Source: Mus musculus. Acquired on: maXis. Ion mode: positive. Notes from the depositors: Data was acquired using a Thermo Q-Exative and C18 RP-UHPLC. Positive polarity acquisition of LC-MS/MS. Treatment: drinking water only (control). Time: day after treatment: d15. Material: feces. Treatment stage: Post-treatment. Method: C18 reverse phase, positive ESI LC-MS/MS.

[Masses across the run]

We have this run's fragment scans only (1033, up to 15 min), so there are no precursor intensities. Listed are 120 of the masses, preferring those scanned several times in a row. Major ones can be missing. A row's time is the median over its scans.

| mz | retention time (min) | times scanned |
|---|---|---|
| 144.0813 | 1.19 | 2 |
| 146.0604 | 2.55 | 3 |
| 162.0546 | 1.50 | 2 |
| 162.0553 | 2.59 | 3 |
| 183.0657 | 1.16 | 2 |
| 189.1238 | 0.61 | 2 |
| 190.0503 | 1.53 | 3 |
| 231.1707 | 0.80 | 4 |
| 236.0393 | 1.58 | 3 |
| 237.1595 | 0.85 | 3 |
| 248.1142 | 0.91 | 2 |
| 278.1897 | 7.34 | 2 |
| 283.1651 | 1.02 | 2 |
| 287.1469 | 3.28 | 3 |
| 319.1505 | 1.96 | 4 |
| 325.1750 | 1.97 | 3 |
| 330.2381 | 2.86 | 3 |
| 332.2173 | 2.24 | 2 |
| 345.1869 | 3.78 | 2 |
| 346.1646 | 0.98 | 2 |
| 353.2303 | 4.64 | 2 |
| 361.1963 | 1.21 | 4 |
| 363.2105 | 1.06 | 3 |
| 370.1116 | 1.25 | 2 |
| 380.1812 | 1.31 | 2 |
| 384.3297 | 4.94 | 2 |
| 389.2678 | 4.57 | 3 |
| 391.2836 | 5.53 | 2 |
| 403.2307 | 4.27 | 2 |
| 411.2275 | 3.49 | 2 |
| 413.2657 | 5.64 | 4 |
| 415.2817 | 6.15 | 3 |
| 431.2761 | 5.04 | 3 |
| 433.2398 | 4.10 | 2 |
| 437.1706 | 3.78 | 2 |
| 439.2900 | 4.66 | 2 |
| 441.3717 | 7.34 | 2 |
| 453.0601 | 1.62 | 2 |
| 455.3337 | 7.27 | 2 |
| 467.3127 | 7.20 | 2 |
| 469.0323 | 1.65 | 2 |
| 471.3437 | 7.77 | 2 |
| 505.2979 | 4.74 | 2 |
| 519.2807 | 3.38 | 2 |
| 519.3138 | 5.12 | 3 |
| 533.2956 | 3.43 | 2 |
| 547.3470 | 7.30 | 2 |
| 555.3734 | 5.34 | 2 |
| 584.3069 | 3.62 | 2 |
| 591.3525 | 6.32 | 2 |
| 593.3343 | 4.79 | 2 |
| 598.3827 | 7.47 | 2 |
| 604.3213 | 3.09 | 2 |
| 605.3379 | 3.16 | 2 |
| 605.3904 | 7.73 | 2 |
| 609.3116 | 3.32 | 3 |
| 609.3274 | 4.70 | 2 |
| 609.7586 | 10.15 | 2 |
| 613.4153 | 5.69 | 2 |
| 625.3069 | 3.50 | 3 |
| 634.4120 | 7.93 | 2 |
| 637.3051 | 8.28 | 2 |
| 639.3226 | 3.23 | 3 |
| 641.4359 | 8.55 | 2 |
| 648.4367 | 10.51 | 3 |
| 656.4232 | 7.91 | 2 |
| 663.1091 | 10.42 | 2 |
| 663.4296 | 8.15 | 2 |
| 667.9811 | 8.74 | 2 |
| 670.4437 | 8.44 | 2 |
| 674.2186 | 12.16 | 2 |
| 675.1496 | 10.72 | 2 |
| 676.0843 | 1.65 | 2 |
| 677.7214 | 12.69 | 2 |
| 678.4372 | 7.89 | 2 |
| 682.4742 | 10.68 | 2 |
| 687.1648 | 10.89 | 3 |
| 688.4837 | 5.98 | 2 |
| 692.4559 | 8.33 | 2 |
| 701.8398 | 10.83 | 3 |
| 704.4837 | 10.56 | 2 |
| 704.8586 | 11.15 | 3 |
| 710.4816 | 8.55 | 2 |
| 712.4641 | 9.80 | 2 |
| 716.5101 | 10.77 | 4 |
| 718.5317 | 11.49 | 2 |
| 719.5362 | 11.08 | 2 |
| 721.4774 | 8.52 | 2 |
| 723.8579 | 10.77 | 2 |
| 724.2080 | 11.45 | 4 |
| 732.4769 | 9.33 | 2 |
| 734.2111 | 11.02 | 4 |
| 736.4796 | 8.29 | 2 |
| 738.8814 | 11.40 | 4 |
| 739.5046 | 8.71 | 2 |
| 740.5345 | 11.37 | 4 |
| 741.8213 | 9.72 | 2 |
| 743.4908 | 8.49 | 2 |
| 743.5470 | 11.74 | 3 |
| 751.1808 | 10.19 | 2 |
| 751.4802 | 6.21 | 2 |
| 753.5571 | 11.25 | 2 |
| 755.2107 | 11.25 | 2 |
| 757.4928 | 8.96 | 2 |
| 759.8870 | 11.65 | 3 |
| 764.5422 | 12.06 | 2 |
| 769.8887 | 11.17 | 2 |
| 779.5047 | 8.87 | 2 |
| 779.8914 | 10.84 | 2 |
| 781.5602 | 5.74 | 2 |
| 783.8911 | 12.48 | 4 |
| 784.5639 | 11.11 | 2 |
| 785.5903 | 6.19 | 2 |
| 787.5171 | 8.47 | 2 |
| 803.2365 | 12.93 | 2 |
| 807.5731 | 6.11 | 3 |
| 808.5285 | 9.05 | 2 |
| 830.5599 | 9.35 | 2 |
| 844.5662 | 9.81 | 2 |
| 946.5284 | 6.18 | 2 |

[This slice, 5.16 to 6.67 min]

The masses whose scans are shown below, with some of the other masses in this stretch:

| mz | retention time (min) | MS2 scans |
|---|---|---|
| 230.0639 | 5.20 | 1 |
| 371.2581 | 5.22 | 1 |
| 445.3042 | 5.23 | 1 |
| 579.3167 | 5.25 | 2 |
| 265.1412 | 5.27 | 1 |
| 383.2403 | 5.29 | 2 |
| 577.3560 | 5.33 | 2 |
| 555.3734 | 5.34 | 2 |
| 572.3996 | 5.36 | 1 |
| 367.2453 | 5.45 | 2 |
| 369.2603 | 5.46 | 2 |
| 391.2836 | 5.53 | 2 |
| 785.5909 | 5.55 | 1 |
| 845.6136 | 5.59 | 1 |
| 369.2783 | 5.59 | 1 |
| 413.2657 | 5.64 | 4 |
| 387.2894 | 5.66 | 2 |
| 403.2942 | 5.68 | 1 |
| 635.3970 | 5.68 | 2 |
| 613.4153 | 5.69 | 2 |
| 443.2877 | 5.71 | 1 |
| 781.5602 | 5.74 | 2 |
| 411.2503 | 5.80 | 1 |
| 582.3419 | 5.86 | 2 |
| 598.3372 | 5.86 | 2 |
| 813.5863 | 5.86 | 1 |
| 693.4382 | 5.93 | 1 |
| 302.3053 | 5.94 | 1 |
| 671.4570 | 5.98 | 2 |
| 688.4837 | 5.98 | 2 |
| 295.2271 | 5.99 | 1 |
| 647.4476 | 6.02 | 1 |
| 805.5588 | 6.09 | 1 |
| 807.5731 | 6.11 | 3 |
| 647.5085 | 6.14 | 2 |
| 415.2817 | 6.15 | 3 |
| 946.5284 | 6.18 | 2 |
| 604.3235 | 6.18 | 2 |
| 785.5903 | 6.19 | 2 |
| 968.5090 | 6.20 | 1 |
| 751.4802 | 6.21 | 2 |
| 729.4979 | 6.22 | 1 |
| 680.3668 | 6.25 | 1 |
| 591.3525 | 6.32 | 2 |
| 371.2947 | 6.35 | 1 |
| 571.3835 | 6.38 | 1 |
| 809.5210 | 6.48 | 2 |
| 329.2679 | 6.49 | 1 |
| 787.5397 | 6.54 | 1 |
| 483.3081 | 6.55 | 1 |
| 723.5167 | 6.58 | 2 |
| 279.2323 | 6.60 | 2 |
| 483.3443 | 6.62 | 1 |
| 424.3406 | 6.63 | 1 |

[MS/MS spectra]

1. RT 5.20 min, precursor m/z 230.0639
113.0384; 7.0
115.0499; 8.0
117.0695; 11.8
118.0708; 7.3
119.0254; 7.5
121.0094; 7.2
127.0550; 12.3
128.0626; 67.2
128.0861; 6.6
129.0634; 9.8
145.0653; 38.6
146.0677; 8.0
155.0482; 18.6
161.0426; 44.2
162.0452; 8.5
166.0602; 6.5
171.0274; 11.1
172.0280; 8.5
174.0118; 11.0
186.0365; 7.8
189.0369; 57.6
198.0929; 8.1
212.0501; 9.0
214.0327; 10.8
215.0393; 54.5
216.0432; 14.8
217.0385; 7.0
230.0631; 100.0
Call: Ion formula C13H12NOS+; adduct and structure open.
Fragment ions:
  m/z 230.0631 C13H12NOS+ (precursor)
  m/z 215.0393 C12H9NOS+•
  m/z 214.0327 C12H8NOS+ (CH4 lost)
  m/z 189.0369 C11H9OS+ (C2H3N lost)
  m/z 186.0365 C11H8NS+ (C2H4O lost)
  m/z 161.0426 C10H9S+ (C3H3NO lost)
  m/z 155.0482 C11H7O+ (C2H5NS lost)
  m/z 145.0653 C10H9O+ (C3H3NS lost)
  m/z 128.0626 C10H8+•
  m/z 127.0550 C10H7+
  m/z 117.0695 C9H9+
  m/z 113.0384 C9H5+

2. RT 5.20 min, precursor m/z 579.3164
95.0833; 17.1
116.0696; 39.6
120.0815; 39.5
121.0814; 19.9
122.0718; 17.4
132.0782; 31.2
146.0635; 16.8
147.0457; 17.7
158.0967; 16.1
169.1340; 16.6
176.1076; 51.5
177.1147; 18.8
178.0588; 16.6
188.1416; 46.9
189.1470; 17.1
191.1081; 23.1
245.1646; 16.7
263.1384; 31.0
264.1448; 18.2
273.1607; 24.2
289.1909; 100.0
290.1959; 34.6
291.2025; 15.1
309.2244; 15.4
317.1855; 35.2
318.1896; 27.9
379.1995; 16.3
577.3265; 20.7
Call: Fragments with one fitting formula: 169.1340 C9H17N2O+, 158.0967 C11H12N+, 120.0815 C8H10N+, 116.0696 C5H10NO2+.

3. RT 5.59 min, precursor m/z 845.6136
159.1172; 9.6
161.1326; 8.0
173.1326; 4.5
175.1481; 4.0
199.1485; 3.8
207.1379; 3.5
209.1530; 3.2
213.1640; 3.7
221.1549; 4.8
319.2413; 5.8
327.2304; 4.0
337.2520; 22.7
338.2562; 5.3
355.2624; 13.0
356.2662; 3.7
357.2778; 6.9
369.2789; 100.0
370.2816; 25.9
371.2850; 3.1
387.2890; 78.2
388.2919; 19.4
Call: Ion formula C50H85O10+; adduct and structure open. Likely class: Steroids and steroid derivatives.
Fragment ions:
  m/z 387.2890 C25H39O3+
  m/z 369.2789 C25H37O2+
  m/z 357.2778 C24H37O2+
  m/z 355.2624 C24H35O2+
  m/z 337.2520 C24H33O+
  m/z 319.2413 C24H31+
  m/z 175.1481 C13H19+
  m/z 173.1326 C13H17+
  m/z 161.1326 C12H17+
  m/z 159.1172 C12H15+

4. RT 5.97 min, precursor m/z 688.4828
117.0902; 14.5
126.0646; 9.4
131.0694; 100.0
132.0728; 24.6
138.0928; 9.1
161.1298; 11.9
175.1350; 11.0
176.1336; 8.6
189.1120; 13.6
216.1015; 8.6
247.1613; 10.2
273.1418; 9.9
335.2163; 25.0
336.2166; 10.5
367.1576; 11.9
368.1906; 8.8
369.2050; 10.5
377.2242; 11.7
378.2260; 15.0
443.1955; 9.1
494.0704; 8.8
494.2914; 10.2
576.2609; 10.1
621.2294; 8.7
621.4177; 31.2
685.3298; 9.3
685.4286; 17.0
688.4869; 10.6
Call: Tentative composition C33H70NO13+.
Fragment ions:
  m/z 688.4869 C33H70NO13+ (precursor)
  m/z 621.4177 C32H61O11+
  m/z 378.2260 C21H32NO5+
  m/z 369.2050 C23H29O4+
  m/z 368.1906 C15H30NO9+
  m/z 367.1576 C15H27O10+
  m/z 336.2166 C19H30NO4+
  m/z 216.1015 C13H14NO2+
  m/z 189.1120 C9H17O4+
  m/z 175.1350 C12H17N+•
  m/z 131.0694 C6H11O3+
  m/z 117.0902 C6H13O2+

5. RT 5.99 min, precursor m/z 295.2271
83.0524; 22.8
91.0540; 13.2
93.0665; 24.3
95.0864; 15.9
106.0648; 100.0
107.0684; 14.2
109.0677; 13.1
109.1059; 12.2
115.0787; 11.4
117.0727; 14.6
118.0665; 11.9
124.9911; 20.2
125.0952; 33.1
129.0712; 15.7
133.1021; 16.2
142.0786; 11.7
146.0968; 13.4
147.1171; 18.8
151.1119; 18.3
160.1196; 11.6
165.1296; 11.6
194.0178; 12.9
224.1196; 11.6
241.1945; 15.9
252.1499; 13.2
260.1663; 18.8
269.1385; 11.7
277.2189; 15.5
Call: Tentative composition C18H31O3+. Much of the strong signal is not assigned to this ion.

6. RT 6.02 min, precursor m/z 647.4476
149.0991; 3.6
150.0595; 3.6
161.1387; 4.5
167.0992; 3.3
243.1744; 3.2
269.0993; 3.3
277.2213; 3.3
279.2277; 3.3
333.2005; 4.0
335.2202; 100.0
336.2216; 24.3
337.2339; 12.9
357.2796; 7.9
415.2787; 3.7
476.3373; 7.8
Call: Tentative composition C36H64NaO8+.
Fragment ions:
  m/z 357.2796 C24H37O2+
  m/z 337.2339 C18H34NaO4+

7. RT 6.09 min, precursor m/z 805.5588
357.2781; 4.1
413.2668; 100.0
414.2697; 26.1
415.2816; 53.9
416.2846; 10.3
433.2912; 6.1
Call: [M+Na]+ of C48H78O8; a weak lead is CC(CCC(=O)O)C1CCC2C3C(O)CC4CC(OC(=O)CCC(C)C5CCC6C7C(O)CC8CC(O)CCC8(C)C7CC(O)C56C)CCC4(C)C3CCC12C or something close to it. Another ion of the same compound would help confirm this.

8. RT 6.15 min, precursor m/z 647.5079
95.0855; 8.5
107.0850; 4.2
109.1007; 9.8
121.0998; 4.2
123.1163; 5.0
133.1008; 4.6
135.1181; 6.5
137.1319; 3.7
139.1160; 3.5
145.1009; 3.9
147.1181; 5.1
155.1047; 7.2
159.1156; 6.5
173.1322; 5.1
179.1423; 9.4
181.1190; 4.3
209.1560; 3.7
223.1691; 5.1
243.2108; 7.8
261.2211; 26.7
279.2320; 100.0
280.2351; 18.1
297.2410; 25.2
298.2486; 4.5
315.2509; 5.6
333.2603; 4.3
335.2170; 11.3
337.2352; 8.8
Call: Tentative composition C36H71O9+.
Fragment ions:
  m/z 337.2352 C20H33O4+
  m/z 315.2509 C18H35O4+
  m/z 297.2410 C18H33O3+
  m/z 279.2320 C18H31O2+
  m/z 261.2211 C18H29O+
  m/z 243.2108 C18H27+
  m/z 223.1691 C14H23O2+
  m/z 179.1423 C12H19O+
  m/z 173.1322 C13H17+
  m/z 133.1008 C10H13+
  m/z 123.1163 C9H15+
  m/z 109.1007 C8H13+
  m/z 107.0850 C8H11+
  m/z 95.0855 C7H11+

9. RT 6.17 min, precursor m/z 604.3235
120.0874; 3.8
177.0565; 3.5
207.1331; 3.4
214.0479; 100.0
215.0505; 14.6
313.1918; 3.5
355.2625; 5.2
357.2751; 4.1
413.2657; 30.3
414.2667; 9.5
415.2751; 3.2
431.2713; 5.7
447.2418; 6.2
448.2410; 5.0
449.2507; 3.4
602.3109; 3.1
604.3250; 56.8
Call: Tentative composition C34H47NNaO7+.
Fragment ions:
  m/z 604.3250 C34H47NNaO7+ (precursor)
  m/z 357.2751 C22H38NaO2+
  m/z 214.0479 C10H9NNaO3+
Candidates for C34H47NO7 [M+Na]+, with the chance of each:
  0.23 CC(CCC(=O)O)C1CCC2C3C(O)CC4CC(OC(=O)CC5C(=O)Nc6ccccc65)CCC4(C)C3CC(O)C12C (in silico)
  0.77 other

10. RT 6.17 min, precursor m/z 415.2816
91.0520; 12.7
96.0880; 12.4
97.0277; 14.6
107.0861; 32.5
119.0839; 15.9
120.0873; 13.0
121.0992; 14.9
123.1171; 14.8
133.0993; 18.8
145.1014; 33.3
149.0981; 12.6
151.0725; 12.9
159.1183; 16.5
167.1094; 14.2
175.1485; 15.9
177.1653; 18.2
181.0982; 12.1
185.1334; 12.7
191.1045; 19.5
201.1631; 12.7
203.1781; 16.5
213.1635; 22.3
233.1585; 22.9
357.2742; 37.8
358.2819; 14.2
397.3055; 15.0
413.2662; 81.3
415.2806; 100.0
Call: Tentative composition C24H40NaO4+.
Fragment ions:
  m/z 415.2806 C24H40NaO4+ (precursor)
  m/z 357.2742 C22H38NaO2+ (C2H2O2 lost)
  m/z 213.1635 C16H21+
  m/z 201.1631 C15H21+
  m/z 191.1045 C10H16NaO2+
  m/z 185.1334 C14H17+
  m/z 175.1485 C13H19+
  m/z 151.0725 C7H12NaO2+
  m/z 145.1014 C11H13+
  m/z 123.1171 C9H15+
  m/z 107.0861 C8H11+
  m/z 97.0277 C5H5O2+
Candidates for C24H40O4 [M+Na]+, with the chance of each:
  0.08 Deoxycholic acid, CC(CCC(=O)O)C1CCC2C3CCC4CC(O)CCC4(C)C3CC(O)C12C
  0.05 ChenoDeoxyCholic acid, CC(CCC(=O)O)C1CCC2C3C(O)CC4CC(O)CCC4(C)C3CCC12C
  0.87 other

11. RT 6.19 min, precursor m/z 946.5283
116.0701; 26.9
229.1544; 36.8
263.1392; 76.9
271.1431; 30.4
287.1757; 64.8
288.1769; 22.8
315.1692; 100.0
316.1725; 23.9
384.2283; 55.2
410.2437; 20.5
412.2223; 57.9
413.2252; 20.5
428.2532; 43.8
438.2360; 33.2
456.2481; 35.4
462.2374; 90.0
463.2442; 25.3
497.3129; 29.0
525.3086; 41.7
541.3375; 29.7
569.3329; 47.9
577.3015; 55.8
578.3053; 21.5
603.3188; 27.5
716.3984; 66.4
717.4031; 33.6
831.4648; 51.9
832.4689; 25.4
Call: Fragments with one fitting formula: 116.0701 C5H10NO2+.

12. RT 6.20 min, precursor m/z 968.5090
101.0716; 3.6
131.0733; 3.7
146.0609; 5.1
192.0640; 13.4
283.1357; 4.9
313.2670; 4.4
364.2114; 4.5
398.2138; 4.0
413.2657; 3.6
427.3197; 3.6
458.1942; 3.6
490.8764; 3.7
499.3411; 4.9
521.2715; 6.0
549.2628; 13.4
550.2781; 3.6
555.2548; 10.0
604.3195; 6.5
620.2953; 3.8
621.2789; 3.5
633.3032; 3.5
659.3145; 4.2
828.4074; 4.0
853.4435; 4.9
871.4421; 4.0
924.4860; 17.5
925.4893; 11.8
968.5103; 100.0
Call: Fragments with one fitting formula: 101.0716 C4H9N2O+.

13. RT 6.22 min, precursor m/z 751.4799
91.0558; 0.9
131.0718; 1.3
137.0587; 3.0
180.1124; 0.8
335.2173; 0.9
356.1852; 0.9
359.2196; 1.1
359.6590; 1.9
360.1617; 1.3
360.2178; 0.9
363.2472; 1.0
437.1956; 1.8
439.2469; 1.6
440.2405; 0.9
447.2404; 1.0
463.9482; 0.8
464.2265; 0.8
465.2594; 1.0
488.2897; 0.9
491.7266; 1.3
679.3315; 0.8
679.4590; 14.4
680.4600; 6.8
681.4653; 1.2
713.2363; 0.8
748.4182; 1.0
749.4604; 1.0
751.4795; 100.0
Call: Tentative composition C36H72NaO14+. Another ion of the same compound would help confirm this.
Fragment ions:
  m/z 751.4795 C36H72NaO14+ (precursor)
  m/z 447.2404 C18H39O12+
  m/z 137.0587 C8H9O2+

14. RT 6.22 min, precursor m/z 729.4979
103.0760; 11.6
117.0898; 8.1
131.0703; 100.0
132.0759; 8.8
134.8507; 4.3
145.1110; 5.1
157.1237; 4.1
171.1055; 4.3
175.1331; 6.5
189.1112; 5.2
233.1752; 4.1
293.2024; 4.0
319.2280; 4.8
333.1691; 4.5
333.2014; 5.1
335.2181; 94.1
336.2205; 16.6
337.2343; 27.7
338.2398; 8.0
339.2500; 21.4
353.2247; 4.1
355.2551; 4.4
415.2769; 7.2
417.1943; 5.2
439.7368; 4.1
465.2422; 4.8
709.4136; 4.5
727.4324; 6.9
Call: Tentative composition C36H73O14+. This scan alone may not settle the call.

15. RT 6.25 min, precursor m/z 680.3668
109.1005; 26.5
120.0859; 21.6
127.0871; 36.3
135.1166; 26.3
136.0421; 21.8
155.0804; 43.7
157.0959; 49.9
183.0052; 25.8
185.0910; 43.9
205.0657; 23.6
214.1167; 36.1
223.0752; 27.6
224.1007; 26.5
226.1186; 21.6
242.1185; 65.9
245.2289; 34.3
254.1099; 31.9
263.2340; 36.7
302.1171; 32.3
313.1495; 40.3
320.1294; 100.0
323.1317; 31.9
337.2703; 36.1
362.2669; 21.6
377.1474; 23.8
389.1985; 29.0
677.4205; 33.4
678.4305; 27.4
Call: Fragments with one fitting formula: 135.1166 C10H15+, 127.0871 C6H11N2O+, 109.1005 C8H13+.

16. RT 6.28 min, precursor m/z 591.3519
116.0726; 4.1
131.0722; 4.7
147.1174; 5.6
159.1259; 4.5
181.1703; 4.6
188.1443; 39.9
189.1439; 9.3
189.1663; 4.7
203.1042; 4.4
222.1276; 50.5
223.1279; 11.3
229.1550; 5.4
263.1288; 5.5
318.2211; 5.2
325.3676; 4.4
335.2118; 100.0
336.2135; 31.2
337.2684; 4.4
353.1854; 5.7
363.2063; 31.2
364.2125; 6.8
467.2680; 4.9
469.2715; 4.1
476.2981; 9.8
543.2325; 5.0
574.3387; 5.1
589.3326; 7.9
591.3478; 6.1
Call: Tentative composition C34H47N4O5+.
Fragment ions:
  m/z 591.3478 C34H47N4O5+ (precursor)
  m/z 467.2680 C31H35N2O2+
  m/z 363.2063 C23H27N2O2+
  m/z 353.1854 C21H25N2O3+
  m/z 337.2684 C16H37N2O5+
  m/z 335.2118 C22H27N2O+
  m/z 318.2211 C23H28N+
  m/z 229.1550 C11H21N2O3+
  m/z 223.1279 C8H19N2O5+
  m/z 222.1276 C16H16N+
  m/z 188.1443 C13H18N+
  m/z 181.1703 C11H21N2+
  m/z 147.1174 C11H15+

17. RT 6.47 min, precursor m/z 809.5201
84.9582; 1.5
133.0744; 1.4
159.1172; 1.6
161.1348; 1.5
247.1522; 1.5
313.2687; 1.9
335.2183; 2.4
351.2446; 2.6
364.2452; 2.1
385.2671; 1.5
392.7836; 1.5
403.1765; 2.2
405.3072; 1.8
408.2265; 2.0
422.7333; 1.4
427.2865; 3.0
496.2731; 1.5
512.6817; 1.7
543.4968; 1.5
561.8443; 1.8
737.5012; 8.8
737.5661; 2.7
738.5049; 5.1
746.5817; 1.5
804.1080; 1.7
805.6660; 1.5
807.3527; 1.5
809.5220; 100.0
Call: Fragments with one fitting formula: 159.1172 C12H15+.

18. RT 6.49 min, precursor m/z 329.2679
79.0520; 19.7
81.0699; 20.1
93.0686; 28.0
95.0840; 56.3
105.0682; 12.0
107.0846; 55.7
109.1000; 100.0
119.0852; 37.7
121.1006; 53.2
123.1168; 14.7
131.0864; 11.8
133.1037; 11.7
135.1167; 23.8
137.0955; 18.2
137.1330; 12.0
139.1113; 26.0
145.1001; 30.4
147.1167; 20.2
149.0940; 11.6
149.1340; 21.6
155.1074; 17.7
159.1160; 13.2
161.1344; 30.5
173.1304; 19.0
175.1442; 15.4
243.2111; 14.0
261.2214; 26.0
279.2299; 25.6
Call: Ion formula C19H37O4+; adduct and structure open.
Fragment ions:
  m/z 279.2299 C18H31O2+
  m/z 261.2214 C18H29O+
  m/z 243.2111 C18H27+
  m/z 159.1160 C12H15+
  m/z 155.1074 C9H15O2+
  m/z 147.1167 C11H15+
  m/z 145.1001 C11H13+
  m/z 139.1113 C9H15O+
  m/z 137.1330 C10H17+
  m/z 137.0955 C9H13O+
  m/z 135.1167 C10H15+
  m/z 131.0864 C10H11+
  m/z 123.1168 C9H15+
  m/z 121.1006 C9H13+
  m/z 119.0852 C9H11+
  m/z 107.0846 C8H11+
  m/z 81.0699 C6H9+

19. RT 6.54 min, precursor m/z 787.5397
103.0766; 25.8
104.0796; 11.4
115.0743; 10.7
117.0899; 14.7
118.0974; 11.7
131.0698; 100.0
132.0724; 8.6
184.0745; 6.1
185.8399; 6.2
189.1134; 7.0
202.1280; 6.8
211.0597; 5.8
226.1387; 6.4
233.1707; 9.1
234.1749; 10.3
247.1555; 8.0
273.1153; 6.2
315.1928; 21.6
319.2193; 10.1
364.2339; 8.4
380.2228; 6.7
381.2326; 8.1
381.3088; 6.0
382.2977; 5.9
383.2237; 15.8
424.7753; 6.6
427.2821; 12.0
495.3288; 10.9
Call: Fragments with one fitting formula: 118.0974 C4H12N3O+.

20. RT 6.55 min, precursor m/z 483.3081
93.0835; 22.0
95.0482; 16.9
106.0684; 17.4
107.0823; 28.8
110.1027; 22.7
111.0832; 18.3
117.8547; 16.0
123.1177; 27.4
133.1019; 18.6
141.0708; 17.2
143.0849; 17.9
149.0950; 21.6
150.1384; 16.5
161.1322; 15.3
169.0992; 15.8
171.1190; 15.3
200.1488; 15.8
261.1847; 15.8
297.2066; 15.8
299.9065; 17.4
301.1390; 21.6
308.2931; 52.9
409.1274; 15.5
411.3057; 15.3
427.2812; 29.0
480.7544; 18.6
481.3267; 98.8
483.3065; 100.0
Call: Fragments with one fitting formula: 161.1322 C12H17+, 143.0849 C11H11+, 141.0708 C11H9+, 133.1019 C10H13+, 123.1177 C9H15+.

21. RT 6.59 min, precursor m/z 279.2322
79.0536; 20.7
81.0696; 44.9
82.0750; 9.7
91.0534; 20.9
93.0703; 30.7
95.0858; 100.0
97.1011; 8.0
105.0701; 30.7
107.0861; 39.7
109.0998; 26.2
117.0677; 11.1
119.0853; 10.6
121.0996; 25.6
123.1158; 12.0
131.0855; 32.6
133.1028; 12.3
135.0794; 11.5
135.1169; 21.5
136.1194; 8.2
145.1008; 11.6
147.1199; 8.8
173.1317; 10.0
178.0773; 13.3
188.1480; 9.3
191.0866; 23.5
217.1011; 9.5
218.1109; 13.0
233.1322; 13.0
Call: Probably FA 18:3, C18H30O2, as [M+H]+.
Fragment ions:
  m/z 145.1008 C11H13+
  m/z 135.1169 C10H15+
  m/z 135.0794 C9H11O+
  m/z 131.0855 C10H11+
  m/z 123.1158 C9H15+
  m/z 119.0853 C9H11+
  m/z 107.0861 C8H11+
  m/z 105.0701 C8H9+
  m/z 97.1011 C7H13+
  m/z 95.0858 C7H11+
  m/z 93.0703 C7H9+
  m/z 91.0534 C7H7+
  m/z 81.0696 C6H9+
  m/z 79.0536 C6H7+

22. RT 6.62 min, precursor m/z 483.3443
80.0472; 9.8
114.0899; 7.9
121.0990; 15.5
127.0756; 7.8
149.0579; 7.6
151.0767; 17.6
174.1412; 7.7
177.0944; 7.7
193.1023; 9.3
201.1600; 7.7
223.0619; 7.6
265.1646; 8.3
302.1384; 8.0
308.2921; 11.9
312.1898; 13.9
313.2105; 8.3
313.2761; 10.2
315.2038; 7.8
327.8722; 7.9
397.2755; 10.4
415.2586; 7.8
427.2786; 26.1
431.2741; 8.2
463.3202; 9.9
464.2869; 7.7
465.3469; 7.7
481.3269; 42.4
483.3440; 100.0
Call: Fragments with one fitting formula: 127.0756 C7H11O2+.

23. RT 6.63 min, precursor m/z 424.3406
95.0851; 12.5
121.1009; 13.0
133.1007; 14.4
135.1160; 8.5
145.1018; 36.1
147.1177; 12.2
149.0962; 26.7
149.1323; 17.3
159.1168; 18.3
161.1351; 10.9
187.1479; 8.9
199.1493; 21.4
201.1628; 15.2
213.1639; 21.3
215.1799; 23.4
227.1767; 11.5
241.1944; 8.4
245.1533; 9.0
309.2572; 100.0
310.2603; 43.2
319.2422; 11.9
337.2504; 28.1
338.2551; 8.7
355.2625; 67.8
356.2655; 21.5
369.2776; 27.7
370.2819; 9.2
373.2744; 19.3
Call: Fragments with one fitting formula: 159.1168 C12H15+, 149.1323 C11H17+, 147.1177 C11H15+, 145.1018 C11H13+, 135.1160 C10H15+, 133.1007 C10H13+, 121.1009 C9H13+, 95.0851 C7H11+.

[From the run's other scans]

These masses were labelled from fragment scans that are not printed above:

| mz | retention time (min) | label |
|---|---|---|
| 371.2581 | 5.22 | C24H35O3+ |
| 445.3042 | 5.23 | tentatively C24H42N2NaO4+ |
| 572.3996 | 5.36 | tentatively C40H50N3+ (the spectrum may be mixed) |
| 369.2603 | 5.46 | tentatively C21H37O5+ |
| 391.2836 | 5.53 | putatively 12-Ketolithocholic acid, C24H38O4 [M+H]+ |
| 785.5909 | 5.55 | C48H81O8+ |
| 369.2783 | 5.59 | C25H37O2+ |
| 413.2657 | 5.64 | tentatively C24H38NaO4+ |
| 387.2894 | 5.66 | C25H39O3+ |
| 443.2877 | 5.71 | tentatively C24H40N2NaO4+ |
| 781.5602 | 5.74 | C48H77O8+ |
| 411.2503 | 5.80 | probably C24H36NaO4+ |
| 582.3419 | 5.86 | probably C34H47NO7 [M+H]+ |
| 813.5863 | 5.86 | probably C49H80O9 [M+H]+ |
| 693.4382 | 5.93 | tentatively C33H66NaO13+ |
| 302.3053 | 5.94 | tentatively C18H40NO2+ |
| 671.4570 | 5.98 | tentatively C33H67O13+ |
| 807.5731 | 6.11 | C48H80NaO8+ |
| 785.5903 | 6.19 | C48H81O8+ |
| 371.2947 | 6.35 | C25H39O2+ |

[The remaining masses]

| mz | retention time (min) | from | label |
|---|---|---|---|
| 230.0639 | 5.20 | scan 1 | C13H12NOS+ |
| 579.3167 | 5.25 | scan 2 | unknown |
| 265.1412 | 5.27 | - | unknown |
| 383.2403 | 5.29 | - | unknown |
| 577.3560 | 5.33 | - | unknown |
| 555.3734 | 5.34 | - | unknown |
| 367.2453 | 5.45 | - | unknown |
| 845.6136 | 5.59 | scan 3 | C50H85O10+ |
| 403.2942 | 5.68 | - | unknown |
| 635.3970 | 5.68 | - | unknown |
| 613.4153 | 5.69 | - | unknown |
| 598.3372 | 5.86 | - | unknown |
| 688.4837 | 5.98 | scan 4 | tentatively C33H70NO13+ |
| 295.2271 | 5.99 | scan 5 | tentatively C18H31O3+ (the spectrum may be mixed) |
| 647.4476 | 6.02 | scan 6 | tentatively C36H64NaO8+ |
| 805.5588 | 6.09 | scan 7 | tentatively CC(CCC(=O)O)C1CCC2C3C(O)CC4CC(OC(=O)CCC(C)C5CCC6C7C(O)CC8CC(O)CCC8(C)C7CC(O)C56C)CCC4(C)C3CCC12C or an isomer, C48H78O8 [M+Na]+ |
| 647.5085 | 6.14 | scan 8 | tentatively C36H71O9+ |
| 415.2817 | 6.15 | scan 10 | tentatively C24H40NaO4+ |
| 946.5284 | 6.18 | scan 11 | unknown |
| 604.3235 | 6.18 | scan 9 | tentatively C34H47NNaO7+ |
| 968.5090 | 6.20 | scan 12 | unknown |
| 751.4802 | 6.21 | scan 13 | tentatively C36H72NaO14+ |
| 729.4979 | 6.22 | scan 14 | tentatively C36H73O14+ |
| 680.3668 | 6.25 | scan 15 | unknown |
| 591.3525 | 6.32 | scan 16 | tentatively C34H47N4O5+ |
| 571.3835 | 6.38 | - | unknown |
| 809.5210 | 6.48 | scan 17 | unknown |
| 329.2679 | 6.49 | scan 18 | C19H37O4+ |
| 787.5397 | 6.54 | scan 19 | unknown |
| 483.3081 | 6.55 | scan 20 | unknown |
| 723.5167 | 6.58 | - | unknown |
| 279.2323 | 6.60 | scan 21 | likely FA 18:3, C18H30O2 [M+H]+ |
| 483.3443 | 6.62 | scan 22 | unknown |
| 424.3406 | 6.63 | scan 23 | unknown |